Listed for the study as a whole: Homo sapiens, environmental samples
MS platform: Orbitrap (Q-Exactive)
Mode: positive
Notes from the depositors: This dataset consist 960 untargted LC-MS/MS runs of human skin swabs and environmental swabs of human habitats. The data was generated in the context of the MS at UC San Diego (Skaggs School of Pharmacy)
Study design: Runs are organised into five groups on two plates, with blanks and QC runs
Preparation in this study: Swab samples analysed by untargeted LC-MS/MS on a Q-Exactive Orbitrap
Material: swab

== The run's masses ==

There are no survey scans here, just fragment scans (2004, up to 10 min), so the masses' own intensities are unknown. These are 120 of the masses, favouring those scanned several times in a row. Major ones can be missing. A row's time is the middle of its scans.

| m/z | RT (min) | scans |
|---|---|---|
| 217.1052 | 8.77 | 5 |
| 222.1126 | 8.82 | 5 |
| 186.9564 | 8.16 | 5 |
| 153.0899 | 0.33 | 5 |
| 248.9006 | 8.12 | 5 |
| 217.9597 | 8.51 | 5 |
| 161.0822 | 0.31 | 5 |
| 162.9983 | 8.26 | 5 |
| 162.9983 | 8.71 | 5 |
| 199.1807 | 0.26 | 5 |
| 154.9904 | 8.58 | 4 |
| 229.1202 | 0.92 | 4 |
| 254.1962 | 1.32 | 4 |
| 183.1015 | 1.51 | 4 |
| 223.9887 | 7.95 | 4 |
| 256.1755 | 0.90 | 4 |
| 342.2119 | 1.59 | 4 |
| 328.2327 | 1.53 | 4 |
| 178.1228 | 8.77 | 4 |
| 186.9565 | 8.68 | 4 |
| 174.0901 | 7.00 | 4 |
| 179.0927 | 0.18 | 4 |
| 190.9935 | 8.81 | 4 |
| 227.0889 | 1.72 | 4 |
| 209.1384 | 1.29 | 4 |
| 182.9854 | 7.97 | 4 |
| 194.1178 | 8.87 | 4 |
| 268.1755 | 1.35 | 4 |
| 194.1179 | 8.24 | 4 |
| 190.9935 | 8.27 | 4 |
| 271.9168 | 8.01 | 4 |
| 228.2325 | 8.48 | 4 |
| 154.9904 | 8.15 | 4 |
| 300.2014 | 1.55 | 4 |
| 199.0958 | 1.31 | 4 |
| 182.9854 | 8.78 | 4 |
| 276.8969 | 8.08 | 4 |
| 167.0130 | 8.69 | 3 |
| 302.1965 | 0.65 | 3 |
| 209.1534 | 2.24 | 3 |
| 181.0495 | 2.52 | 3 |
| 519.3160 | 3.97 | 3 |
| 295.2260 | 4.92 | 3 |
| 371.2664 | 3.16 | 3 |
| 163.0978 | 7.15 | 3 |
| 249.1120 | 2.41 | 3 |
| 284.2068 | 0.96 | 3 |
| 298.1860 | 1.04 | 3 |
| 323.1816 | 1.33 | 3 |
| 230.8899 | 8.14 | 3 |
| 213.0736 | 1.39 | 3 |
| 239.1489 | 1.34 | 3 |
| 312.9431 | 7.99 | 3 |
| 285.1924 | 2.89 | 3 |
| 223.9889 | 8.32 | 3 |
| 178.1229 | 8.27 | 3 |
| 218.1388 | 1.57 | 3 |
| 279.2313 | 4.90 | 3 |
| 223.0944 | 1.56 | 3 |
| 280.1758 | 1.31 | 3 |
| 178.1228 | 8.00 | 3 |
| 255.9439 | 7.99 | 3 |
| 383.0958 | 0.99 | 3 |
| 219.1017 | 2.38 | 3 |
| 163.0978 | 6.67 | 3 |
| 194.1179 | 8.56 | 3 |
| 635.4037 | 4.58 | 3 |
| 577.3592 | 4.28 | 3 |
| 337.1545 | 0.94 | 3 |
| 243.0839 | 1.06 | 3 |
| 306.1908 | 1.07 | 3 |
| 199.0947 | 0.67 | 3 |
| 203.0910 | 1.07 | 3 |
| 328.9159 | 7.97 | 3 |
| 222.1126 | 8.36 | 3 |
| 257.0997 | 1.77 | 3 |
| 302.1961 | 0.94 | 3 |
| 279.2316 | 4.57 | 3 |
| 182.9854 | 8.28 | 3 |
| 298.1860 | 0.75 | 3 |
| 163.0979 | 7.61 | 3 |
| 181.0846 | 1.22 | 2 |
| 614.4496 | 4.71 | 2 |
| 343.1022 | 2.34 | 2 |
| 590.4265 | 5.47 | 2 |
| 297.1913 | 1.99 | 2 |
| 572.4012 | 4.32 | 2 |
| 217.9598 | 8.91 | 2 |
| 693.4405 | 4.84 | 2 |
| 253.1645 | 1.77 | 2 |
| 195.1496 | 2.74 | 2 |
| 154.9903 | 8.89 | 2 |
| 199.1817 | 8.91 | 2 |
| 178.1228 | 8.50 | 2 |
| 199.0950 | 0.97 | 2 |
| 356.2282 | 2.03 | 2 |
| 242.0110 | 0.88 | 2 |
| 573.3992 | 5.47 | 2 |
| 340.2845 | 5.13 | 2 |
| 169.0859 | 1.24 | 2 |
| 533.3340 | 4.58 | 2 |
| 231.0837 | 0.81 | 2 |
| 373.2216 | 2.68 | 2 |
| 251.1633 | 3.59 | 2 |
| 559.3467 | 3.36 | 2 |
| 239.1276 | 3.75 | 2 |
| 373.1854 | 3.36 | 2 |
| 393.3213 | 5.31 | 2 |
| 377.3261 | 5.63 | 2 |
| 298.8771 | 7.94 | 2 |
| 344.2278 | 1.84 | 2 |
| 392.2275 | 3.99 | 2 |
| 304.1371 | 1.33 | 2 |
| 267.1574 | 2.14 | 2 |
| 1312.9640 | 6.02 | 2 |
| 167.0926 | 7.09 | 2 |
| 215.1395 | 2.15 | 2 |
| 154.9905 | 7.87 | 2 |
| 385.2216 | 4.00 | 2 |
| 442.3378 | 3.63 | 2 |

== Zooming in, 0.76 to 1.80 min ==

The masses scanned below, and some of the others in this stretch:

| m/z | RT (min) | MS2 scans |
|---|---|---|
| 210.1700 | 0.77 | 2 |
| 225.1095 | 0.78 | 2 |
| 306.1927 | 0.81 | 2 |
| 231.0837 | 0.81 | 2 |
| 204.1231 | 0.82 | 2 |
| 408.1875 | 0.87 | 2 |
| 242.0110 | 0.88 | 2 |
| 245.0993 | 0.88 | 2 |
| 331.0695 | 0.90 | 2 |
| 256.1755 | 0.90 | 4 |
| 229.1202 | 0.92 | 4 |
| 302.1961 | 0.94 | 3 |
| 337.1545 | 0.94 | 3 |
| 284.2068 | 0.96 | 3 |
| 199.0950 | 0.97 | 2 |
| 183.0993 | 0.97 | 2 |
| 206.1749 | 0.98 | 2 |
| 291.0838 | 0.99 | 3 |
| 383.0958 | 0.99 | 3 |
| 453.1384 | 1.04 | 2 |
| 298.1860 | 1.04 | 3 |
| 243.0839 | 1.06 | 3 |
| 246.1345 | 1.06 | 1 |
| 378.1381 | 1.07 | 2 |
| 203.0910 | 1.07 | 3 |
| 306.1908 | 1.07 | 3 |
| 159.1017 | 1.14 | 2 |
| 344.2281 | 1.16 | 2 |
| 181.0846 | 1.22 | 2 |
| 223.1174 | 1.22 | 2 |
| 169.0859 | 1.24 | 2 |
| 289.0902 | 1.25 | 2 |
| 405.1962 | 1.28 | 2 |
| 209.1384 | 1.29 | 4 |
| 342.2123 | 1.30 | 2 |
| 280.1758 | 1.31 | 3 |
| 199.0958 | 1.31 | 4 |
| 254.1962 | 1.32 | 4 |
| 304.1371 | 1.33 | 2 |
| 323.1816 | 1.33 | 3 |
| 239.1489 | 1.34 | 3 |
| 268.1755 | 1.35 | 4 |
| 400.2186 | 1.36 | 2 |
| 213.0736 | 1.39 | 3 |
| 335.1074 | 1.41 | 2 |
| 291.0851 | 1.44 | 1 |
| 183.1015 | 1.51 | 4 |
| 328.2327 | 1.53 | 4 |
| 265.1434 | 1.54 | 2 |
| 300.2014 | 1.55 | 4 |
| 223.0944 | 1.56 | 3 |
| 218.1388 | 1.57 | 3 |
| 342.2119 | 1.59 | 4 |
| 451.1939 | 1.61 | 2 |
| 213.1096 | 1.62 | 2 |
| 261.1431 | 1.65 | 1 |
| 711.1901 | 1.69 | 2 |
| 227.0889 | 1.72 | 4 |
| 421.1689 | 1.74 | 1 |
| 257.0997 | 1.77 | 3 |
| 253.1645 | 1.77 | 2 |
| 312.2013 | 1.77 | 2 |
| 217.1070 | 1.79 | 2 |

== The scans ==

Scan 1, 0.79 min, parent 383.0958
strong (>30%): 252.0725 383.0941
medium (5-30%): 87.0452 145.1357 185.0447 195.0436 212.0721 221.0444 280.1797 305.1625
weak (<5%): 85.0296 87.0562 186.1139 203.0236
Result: Tentative composition C15H20NaO10+. This scan alone may not settle the call. Much of the strong signal is not assigned to this ion.

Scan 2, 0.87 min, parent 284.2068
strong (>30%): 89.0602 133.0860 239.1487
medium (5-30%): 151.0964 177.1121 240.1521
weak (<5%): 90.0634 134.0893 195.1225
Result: [M+NH4]+ of C12H26O6; best candidate, uncertain: 3,6,9,12,15-Pentaoxaheptadecan-1-ol, CCOCCOCCOCCOCCOCCO. Estimated probability 0.55.
Possible structures for C12H26O6 [M+NH4]+ (probability):
3,6,9,12,15-Pentaoxaheptadecan-1-ol, CCOCCOCCOCCOCCOCCO 55%
other 45%
Annotated peaks:
239.1487 C10H23O6+ loss of C2H7N
195.1225 C8H19O5+ loss of C4H11NO
151.0964 C6H15O4+ loss of C6H15NO2
89.0602 C4H9O2+

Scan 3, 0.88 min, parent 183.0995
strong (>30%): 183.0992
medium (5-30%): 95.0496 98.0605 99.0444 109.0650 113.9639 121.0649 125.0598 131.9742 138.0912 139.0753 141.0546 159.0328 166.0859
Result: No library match. Formula: undetermined.

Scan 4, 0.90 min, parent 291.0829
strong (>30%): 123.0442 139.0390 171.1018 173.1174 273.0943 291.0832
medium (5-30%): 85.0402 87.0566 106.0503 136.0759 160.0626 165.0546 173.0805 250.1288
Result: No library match. Formula: undetermined. By mass alone: 106.0503 C3H8NO3+, 85.0402 C3H5N2O+.

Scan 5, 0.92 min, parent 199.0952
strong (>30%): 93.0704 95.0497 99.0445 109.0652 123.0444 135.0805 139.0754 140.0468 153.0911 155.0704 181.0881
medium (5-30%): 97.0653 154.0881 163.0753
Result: Ion formula C10H15O4+; adduct and structure open. This scan alone may not settle the call. Estimated probability 0.91.
Annotated peaks:
163.0753 C10H11O2+ loss of 2 H2O
155.0704 C8H11O3+ loss of C2H4O
153.0911 C9H13O2+ loss of CH2O2
140.0468 C7H8O3+•
139.0754 C8H11O2+ loss of C2H4O2
135.0805 C9H11O+ loss of CH2O2 + H2O
123.0444 C7H7O2+ loss of C3H8O2
109.0652 C7H9O+ loss of C3H6O3
99.0445 C5H7O2+ loss of C5H8O2
97.0653 C6H9O+ loss of C4H6O3
95.0497 C6H7O+ loss of C4H8O3
93.0704 C7H9+ loss of C3H6O4

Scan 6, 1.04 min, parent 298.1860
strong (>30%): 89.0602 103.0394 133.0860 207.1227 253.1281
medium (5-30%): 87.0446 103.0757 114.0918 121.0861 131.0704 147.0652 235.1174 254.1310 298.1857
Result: C12H28NO7+; most likely C12H24O7 as [M+NH4]+. No structure assigned. Estimated probability 0.97. Class: Carboxylic acids and derivatives.
Possible structures for C12H24O7 [M+NH4]+ (probability):
CCOC(=O)COCCOCCOCCOCCO 48%
other 52%
Annotated peaks:
298.1857 C12H28NO7+ precursor
253.1281 C10H21O7+ loss of C2H7N
235.1174 C10H19O6+
207.1227 C9H19O5+ loss of C3H9NO2
147.0652 C6H11O4+
131.0704 C6H11O3+
121.0861 C5H13O3+ loss of C7H15NO4
103.0757 C5H11O2+ loss of C7H17NO5
103.0394 C4H7O3+
89.0602 C4H9O2+
87.0446 C4H7O2+

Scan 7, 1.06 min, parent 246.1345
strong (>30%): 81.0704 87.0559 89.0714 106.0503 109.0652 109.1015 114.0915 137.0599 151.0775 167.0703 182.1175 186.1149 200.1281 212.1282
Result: Tentative composition C11H20NO5+. This spectrum alone may not be enough to confirm it.

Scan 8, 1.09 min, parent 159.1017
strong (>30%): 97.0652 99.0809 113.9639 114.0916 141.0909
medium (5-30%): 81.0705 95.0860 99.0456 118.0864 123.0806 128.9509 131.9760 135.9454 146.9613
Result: C8H15O3+; most likely C8H14O3 as [M+H]+. No structure assigned. Estimated probability 0.97.
Annotated peaks:
141.0909 C8H13O2+ loss of H2O
123.0806 C8H11O+ loss of 2 H2O
99.0809 C6H11O+ loss of C2H4O2
97.0652 C6H9O+ loss of C2H6O2
95.0860 C7H11+ loss of CH2O2 + H2O
81.0705 C6H9+ loss of C2H6O3

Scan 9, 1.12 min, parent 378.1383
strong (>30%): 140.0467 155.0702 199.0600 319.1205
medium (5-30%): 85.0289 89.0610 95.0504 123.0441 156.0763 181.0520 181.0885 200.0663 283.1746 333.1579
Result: [M+NH4]+ of C15H20O10: Glucosyringic acid, COc1cc(C(=O)O)cc(OC)c1OC1OC(CO)C(O)C(O)C1O, or an isomer much like it. Estimated probability 0.91. Class: Tannins.
Possible structures for C15H20O10 [M+NH4]+ (probability):
Glucosyringic acid, COc1cc(C(=O)O)cc(OC)c1OC1OC(CO)C(O)C(O)C1O 39%
Benzoic acid + 1O, 2MeO, O-Hex, COc1cc(C(=O)OC2OC(CO)C(O)C(O)C2O)cc(OC)c1O 12%
other 49%
Annotated peaks:
199.0600 C9H11O5+ loss of C6H13NO5
181.0885 C13H11N+•
155.0702 C8H11O3+
140.0467 C7H8O3+•
123.0441 C7H7O2+
85.0289 C4H5O2+

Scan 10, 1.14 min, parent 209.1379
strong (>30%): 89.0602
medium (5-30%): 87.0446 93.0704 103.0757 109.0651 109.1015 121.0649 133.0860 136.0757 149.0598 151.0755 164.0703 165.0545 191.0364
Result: C9H21O5+; most likely C9H20O5 as [M+H]+. No structure assigned. Estimated probability 0.94.
Possible structures for C9H20O5 [M+H]+ (probability):
COCCOCCOCCOCCO 23%
3-[2-[2-(2-hydroxyethoxy)ethoxy]ethoxy]propan-1-ol, OCCCOCCOCCOCCO (in silico) 3%
other 74%
Annotated peaks:
121.0649 C8H9O+
109.1015 C8H13+
109.0651 C7H9O+
103.0757 C5H11O2+ loss of C4H10O3
93.0704 C7H9+
89.0602 C4H9O2+ loss of C5H12O3
87.0446 C4H7O2+

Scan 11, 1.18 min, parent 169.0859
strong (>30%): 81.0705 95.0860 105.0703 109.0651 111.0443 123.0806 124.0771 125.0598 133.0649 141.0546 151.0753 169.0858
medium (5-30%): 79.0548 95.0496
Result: Ion formula C9H13O3+; adduct and structure open. Estimated probability 1.00.
Annotated peaks:
169.0858 C9H13O3+ precursor
151.0753 C9H11O2+ loss of H2O
141.0546 C7H9O3+ loss of C2H4
133.0649 C9H9O+ loss of 2 H2O
125.0598 C7H9O2+ loss of C2H4O
123.0806 C8H11O+ loss of CH2O2
111.0443 C6H7O2+ loss of C3H6O
109.0651 C7H9O+ loss of C2H4O2
105.0703 C8H9+ loss of CH2O2 + H2O
95.0860 C7H11+ loss of C2H2O3
95.0496 C6H7O+ loss of C3H6O2
81.0705 C6H9+ loss of C3H4O3
79.0548 C6H7+ loss of C3H6O3

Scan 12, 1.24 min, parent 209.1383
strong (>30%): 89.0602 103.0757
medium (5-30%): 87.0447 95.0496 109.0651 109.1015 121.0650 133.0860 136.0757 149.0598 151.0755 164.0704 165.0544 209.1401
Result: C9H21O5+; most likely C9H20O5 as [M+H]+. No structure assigned. Estimated probability 0.99.
Possible structures for C9H20O5 [M+H]+ (probability):
COCCOCCOCCOCCO 42%
other 58%
Annotated peaks:
209.1401 C9H21O5+ precursor
121.0650 C8H9O+
109.1015 C8H13+
109.0651 C7H9O+
103.0757 C5H11O2+ loss of C4H10O3
95.0496 C6H7O+
89.0602 C4H9O2+ loss of C5H12O3
87.0447 C4H7O2+

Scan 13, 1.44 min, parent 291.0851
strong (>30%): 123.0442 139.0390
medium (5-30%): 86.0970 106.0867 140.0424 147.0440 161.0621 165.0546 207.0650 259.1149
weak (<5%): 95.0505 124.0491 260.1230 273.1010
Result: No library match. Formula: undetermined. By mass alone: 106.0867 C4H12NO2+, 86.0970 C5H12N+.

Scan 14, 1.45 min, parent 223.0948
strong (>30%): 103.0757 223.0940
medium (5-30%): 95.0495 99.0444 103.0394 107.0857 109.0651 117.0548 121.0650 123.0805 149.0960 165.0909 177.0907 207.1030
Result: C10H16NaO4+; most likely C10H16O4 as [M+Na]+. No structure assigned. This scan alone may not settle the call. Estimated probability 0.86.
Annotated peaks:
223.0940 C10H16NaO4+ precursor
165.0909 C10H13O2+
149.0960 C10H13O+
123.0805 C8H11O+ loss of C2H5NaO3
121.0650 C8H9O+
117.0548 C5H9O3+ loss of C5H7NaO
109.0651 C7H9O+ loss of C3H7NaO3
107.0857 C8H11+ loss of C2H5NaO4
103.0757 C5H11O2+ loss of C5H5NaO2
103.0394 C4H7O3+ loss of C6H9NaO
99.0444 C5H7O2+ loss of C5H9NaO2
95.0495 C6H7O+ loss of C4H9NaO3

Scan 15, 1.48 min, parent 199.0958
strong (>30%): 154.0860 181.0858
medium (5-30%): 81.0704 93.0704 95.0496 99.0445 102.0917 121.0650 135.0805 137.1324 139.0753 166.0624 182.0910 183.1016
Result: C10H15O4+; most likely C10H14O4 as [M+H]+. No structure assigned. Estimated probability 0.86.
Annotated peaks:
181.0858 C10H13O3+ loss of H2O
166.0624 C9H10O3+•
139.0753 C8H11O2+ loss of C2H4O2
135.0805 C9H11O+ loss of CH2O2 + H2O
121.0650 C8H9O+ loss of C2H6O3
99.0445 C5H7O2+ loss of C5H8O2
95.0496 C6H7O+ loss of C4H8O3
93.0704 C7H9+ loss of C3H6O4
81.0704 C6H9+ loss of C4H6O4

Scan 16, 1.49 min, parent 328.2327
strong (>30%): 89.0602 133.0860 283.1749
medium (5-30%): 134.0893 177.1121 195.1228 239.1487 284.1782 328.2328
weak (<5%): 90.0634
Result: [M+NH4]+ of C14H30O7; best candidate, uncertain: CCOCCOCCOCCOCCOCCOCCO. Estimated probability 0.62. Class: Organooxygen compounds.
Possible structures for C14H30O7 [M+NH4]+ (probability):
CCOCCOCCOCCOCCOCCOCCO 62%
other 38%
Annotated peaks:
328.2328 C14H34NO7+ precursor
283.1749 C12H27O7+ loss of C2H7N
239.1487 C10H23O6+ loss of C4H11NO
195.1228 C8H19O5+ loss of C6H15NO2
89.0602 C4H9O2+

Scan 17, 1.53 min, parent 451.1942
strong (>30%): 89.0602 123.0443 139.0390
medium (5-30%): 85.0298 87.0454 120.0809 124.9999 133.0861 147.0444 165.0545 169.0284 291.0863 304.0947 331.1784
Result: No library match. Formula: undetermined. By mass alone: 120.0809 C8H10N+, 89.0602 C4H9O2+.

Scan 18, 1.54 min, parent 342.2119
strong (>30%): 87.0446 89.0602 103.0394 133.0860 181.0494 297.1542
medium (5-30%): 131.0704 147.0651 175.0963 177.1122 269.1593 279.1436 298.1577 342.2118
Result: C14H32NO8+; most likely C14H28O8 as [M+NH4]+. No structure assigned. Estimated probability 0.85.
Possible structures for C14H28O8 [M+NH4]+ (probability):
CCOC(=O)COCCOCCOCCOCCOCCO 12%
other 88%
Annotated peaks:
342.2118 C14H32NO8+ precursor
297.1542 C12H25O8+ loss of C2H7N
279.1436 C12H23O7+
269.1593 C11H25O7+ loss of C3H7NO
181.0494 C9H9O4+
175.0963 C8H15O4+
147.0651 C6H11O4+
131.0704 C6H11O3+
103.0394 C4H7O3+
89.0602 C4H9O2+
87.0446 C4H7O2+

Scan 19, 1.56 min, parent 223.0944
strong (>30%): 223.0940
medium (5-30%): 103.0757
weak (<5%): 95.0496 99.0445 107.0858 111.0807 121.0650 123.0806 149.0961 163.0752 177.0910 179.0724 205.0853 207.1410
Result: C10H16NaO4+; most likely C10H16O4 as [M+Na]+. No structure assigned. This scan alone may not settle the call. Estimated probability 0.87.
Annotated peaks:
223.0940 C10H16NaO4+ precursor
205.0853 C10H14NaO3+ loss of H2O
163.0752 C10H11O2+
149.0961 C10H13O+
123.0806 C8H11O+ loss of C2H5NaO3
121.0650 C8H9O+
111.0807 C7H11O+ loss of C3H5NaO3
107.0858 C8H11+ loss of C2H5NaO4
103.0757 C5H11O2+ loss of C5H5NaO2
99.0445 C5H7O2+ loss of C5H9NaO2
95.0496 C6H7O+ loss of C4H9NaO3

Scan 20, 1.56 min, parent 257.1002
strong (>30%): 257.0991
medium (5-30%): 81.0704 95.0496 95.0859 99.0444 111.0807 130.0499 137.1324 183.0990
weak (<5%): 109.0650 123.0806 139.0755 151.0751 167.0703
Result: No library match. Formula: undetermined. By mass alone: 99.0444 C5H7O2+, 95.0859 C7H11+, 95.0496 C6H7O+, 81.0704 C6H9+.

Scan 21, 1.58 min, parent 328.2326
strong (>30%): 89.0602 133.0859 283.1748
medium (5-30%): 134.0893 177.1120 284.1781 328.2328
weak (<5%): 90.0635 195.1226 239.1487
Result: [M+NH4]+ of C14H30O7; best candidate, uncertain: CCOCCOCCOCCOCCOCCOCCO. Estimated probability 0.62.
Possible structures for C14H30O7 [M+NH4]+ (probability):
CCOCCOCCOCCOCCOCCOCCO 62%
other 38%
Annotated peaks:
328.2328 C14H34NO7+ precursor
283.1748 C12H27O7+ loss of C2H7N
239.1487 C10H23O6+ loss of C4H11NO
195.1226 C8H19O5+ loss of C6H15NO2
89.0602 C4H9O2+

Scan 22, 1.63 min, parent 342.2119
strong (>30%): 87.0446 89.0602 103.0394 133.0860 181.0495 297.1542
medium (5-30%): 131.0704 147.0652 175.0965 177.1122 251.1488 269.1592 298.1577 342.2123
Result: C14H32NO8+; most likely C14H28O8 as [M+NH4]+. No structure assigned. Estimated probability 0.85.
Possible structures for C14H28O8 [M+NH4]+ (probability):
CCOC(=O)COCCOCCOCCOCCOCCO 12%
other 88%
Annotated peaks:
342.2123 C14H32NO8+ precursor
297.1542 C12H25O8+ loss of C2H7N
269.1592 C11H25O7+ loss of C3H7NO
251.1488 C11H23O6+ loss of C3H9NO2
181.0495 C9H9O4+
175.0965 C8H15O4+
147.0652 C6H11O4+
131.0704 C6H11O3+
103.0394 C4H7O3+
89.0602 C4H9O2+
87.0446 C4H7O2+

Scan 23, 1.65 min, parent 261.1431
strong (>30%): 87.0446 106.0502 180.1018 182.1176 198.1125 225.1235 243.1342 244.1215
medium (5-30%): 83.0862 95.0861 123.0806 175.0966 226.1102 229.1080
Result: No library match. Tentative formulas, best first: C11H21N2O5+ 0.79. Top candidate: [M+H]+ of C11H20N2O5. If C11H21N2O5+: fragment formulas: 243.1342 C11H19N2O4+, 225.1235 C11H17N2O3+, 198.1125 C10H16NO3+, 182.1176 C10H16NO2+, 180.1018 C10H14NO2+, 175.0966 C8H15O4+, 123.0806 C8H11O+, 106.0502 C3H8NO3+, 95.0861 C7H11+, 87.0446 C4H7O2+, 83.0862 C6H11+. Losses from the precursor: H2O to 243.1342, 2 H2O to 225.1235.

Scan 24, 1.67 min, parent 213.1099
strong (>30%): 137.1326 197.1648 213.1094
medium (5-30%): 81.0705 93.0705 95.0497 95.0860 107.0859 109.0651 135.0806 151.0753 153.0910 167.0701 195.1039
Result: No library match. Formula: undetermined.

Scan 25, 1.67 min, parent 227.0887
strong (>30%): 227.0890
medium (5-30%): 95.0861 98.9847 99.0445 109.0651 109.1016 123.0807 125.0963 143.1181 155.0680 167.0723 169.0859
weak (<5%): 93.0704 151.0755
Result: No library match. Formula: undetermined. By mass alone: 99.0445 C5H7O2+, 95.0861 C7H11+.

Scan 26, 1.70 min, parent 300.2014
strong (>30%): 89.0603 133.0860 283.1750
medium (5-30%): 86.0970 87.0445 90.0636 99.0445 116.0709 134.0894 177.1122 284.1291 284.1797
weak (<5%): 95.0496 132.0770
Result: [M+NH4]+ of C12H26O7, probably Hexaethylene glycol, OCCOCCOCCOCCOCCOCCO. Estimated probability 0.89.
Possible structures for C12H26O7 [M+NH4]+ (probability):
Hexaethylene glycol, OCCOCCOCCOCCOCCOCCO 89%
other 11%
Annotated peaks:
283.1750 C12H27O7+ loss of NH3
99.0445 C5H7O2+
95.0496 C6H7O+
89.0603 C4H9O2+
87.0445 C4H7O2+

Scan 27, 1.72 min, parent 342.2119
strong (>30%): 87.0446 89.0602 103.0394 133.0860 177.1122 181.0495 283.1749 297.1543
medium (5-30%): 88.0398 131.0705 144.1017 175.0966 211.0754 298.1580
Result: Tentative composition C14H32NO8+. Estimated probability 0.67.
Annotated peaks:
297.1543 C12H25O8+ loss of C2H7N
283.1749 C12H27O7+ loss of C2H5NO
181.0495 C9H9O4+
175.0966 C8H15O4+
131.0705 C6H11O3+
103.0394 C4H7O3+
89.0602 C4H9O2+
87.0446 C4H7O2+

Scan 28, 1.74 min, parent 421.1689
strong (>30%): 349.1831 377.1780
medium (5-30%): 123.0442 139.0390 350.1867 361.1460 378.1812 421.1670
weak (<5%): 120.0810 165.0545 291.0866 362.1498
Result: C16H30NaO11+; most likely C16H30O11 as [M+Na]+. No structure assigned. Estimated probability 0.87.
Annotated peaks:
421.1670 C16H30NaO11+ precursor
377.1780 C15H30NaO9+ loss of CO2
361.1460 C14H26NaO9+ loss of C2H4O2
349.1831 C14H30NaO8+ loss of C2O3
139.0390 C7H7O3+
123.0442 C7H7O2+

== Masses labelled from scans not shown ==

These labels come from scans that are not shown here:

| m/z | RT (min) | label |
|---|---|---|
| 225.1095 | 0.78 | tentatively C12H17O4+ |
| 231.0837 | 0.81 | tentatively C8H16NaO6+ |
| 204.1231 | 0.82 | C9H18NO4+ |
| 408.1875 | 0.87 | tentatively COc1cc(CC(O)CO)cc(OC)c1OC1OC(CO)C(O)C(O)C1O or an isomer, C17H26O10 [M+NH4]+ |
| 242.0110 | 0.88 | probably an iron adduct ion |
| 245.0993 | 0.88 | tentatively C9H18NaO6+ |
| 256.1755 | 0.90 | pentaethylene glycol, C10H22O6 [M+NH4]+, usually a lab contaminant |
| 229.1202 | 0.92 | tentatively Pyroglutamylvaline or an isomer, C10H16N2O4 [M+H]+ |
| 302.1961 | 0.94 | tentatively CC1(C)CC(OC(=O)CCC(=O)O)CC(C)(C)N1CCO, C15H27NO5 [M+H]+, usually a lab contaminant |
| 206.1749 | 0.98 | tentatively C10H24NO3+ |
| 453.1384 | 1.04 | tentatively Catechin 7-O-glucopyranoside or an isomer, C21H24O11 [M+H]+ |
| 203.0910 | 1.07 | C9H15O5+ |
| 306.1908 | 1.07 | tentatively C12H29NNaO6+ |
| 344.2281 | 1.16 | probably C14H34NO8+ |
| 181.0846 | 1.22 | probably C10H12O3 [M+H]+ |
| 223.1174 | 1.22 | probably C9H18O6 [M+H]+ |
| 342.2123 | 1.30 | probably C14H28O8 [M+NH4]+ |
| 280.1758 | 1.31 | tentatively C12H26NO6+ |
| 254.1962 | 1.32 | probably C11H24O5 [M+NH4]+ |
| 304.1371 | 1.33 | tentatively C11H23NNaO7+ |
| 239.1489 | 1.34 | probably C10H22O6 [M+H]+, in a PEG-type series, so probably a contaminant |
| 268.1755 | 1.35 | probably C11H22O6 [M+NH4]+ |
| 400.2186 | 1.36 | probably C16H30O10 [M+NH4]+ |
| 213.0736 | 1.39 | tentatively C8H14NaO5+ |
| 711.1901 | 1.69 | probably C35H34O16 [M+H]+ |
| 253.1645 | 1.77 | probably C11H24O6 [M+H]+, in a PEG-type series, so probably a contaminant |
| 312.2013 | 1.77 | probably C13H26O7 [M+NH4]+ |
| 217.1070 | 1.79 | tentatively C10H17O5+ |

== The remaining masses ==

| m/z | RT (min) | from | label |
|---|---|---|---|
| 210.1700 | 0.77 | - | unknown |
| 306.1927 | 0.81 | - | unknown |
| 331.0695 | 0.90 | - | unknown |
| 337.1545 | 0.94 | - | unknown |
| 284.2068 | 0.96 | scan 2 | tentatively 3,6,9,12,15-Pentaoxaheptadecan-1-ol, C12H26O6 [M+NH4]+, usually a lab contaminant |
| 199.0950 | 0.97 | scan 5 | probably C10H15O4+ |
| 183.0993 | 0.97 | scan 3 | unknown |
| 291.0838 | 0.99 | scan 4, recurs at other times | unknown (perhaps background, or a peak's tail) |
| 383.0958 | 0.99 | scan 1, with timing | probably [M+Na]+ of the molecule that gives 378.1381 (Glucosyringic acid or an isomer) |
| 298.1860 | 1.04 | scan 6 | probably C12H24O7 [M+NH4]+ |
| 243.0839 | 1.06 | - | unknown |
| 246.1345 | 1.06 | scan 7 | tentatively C11H20NO5+ |
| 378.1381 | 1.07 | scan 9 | Glucosyringic acid or an isomer, C15H20O10 [M+NH4]+ |
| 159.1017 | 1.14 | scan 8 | probably C8H14O3 [M+H]+ |
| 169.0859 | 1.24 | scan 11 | C9H13O3+ |
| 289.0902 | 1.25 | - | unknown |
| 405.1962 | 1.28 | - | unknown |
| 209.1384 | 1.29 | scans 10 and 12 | probably C9H20O5 [M+H]+ |
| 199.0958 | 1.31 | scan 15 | probably C10H14O4 [M+H]+ |
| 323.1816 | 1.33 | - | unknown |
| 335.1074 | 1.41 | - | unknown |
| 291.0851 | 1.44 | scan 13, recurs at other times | unknown (perhaps background, or a peak's tail) |
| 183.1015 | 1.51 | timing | probably [M+H-H2O]+ of the molecule that gives 223.0944 (C10H16O4) |
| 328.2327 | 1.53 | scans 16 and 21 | tentatively CCOCCOCCOCCOCCOCCOCCO, C14H30O7 [M+NH4]+, usually a lab contaminant |
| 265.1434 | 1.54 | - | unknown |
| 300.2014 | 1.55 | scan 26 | likely Hexaethylene glycol, C12H26O7 [M+NH4]+, usually a lab contaminant |
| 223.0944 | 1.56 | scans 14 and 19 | probably C10H16O4 [M+Na]+ |
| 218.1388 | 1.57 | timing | probably [M+NH4]+ of the molecule that gives 223.0944 (C10H16O4) |
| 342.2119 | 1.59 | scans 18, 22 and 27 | probably C14H28O8 [M+NH4]+, in a PEG-type series, so probably a contaminant |
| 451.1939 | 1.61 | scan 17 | unknown |
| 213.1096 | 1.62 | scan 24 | unknown |
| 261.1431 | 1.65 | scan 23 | unknown |
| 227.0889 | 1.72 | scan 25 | unknown |
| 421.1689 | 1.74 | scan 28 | probably C16H30O11 [M+Na]+ |
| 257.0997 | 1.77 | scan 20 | unknown |

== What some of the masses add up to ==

- At 1.07 min, 2 masses probably come from one molecule, Glucosyringic acid or an isomer (C15H20O10): 378.1381 [M+NH4]+ and 383.0958 [M+Na]+.
- At 1.56 min, 3 masses probably come from one molecule, C10H16O4: 223.0944 [M+Na]+, 218.1388 [M+NH4]+ and 183.1015 [M+H-H2O]+.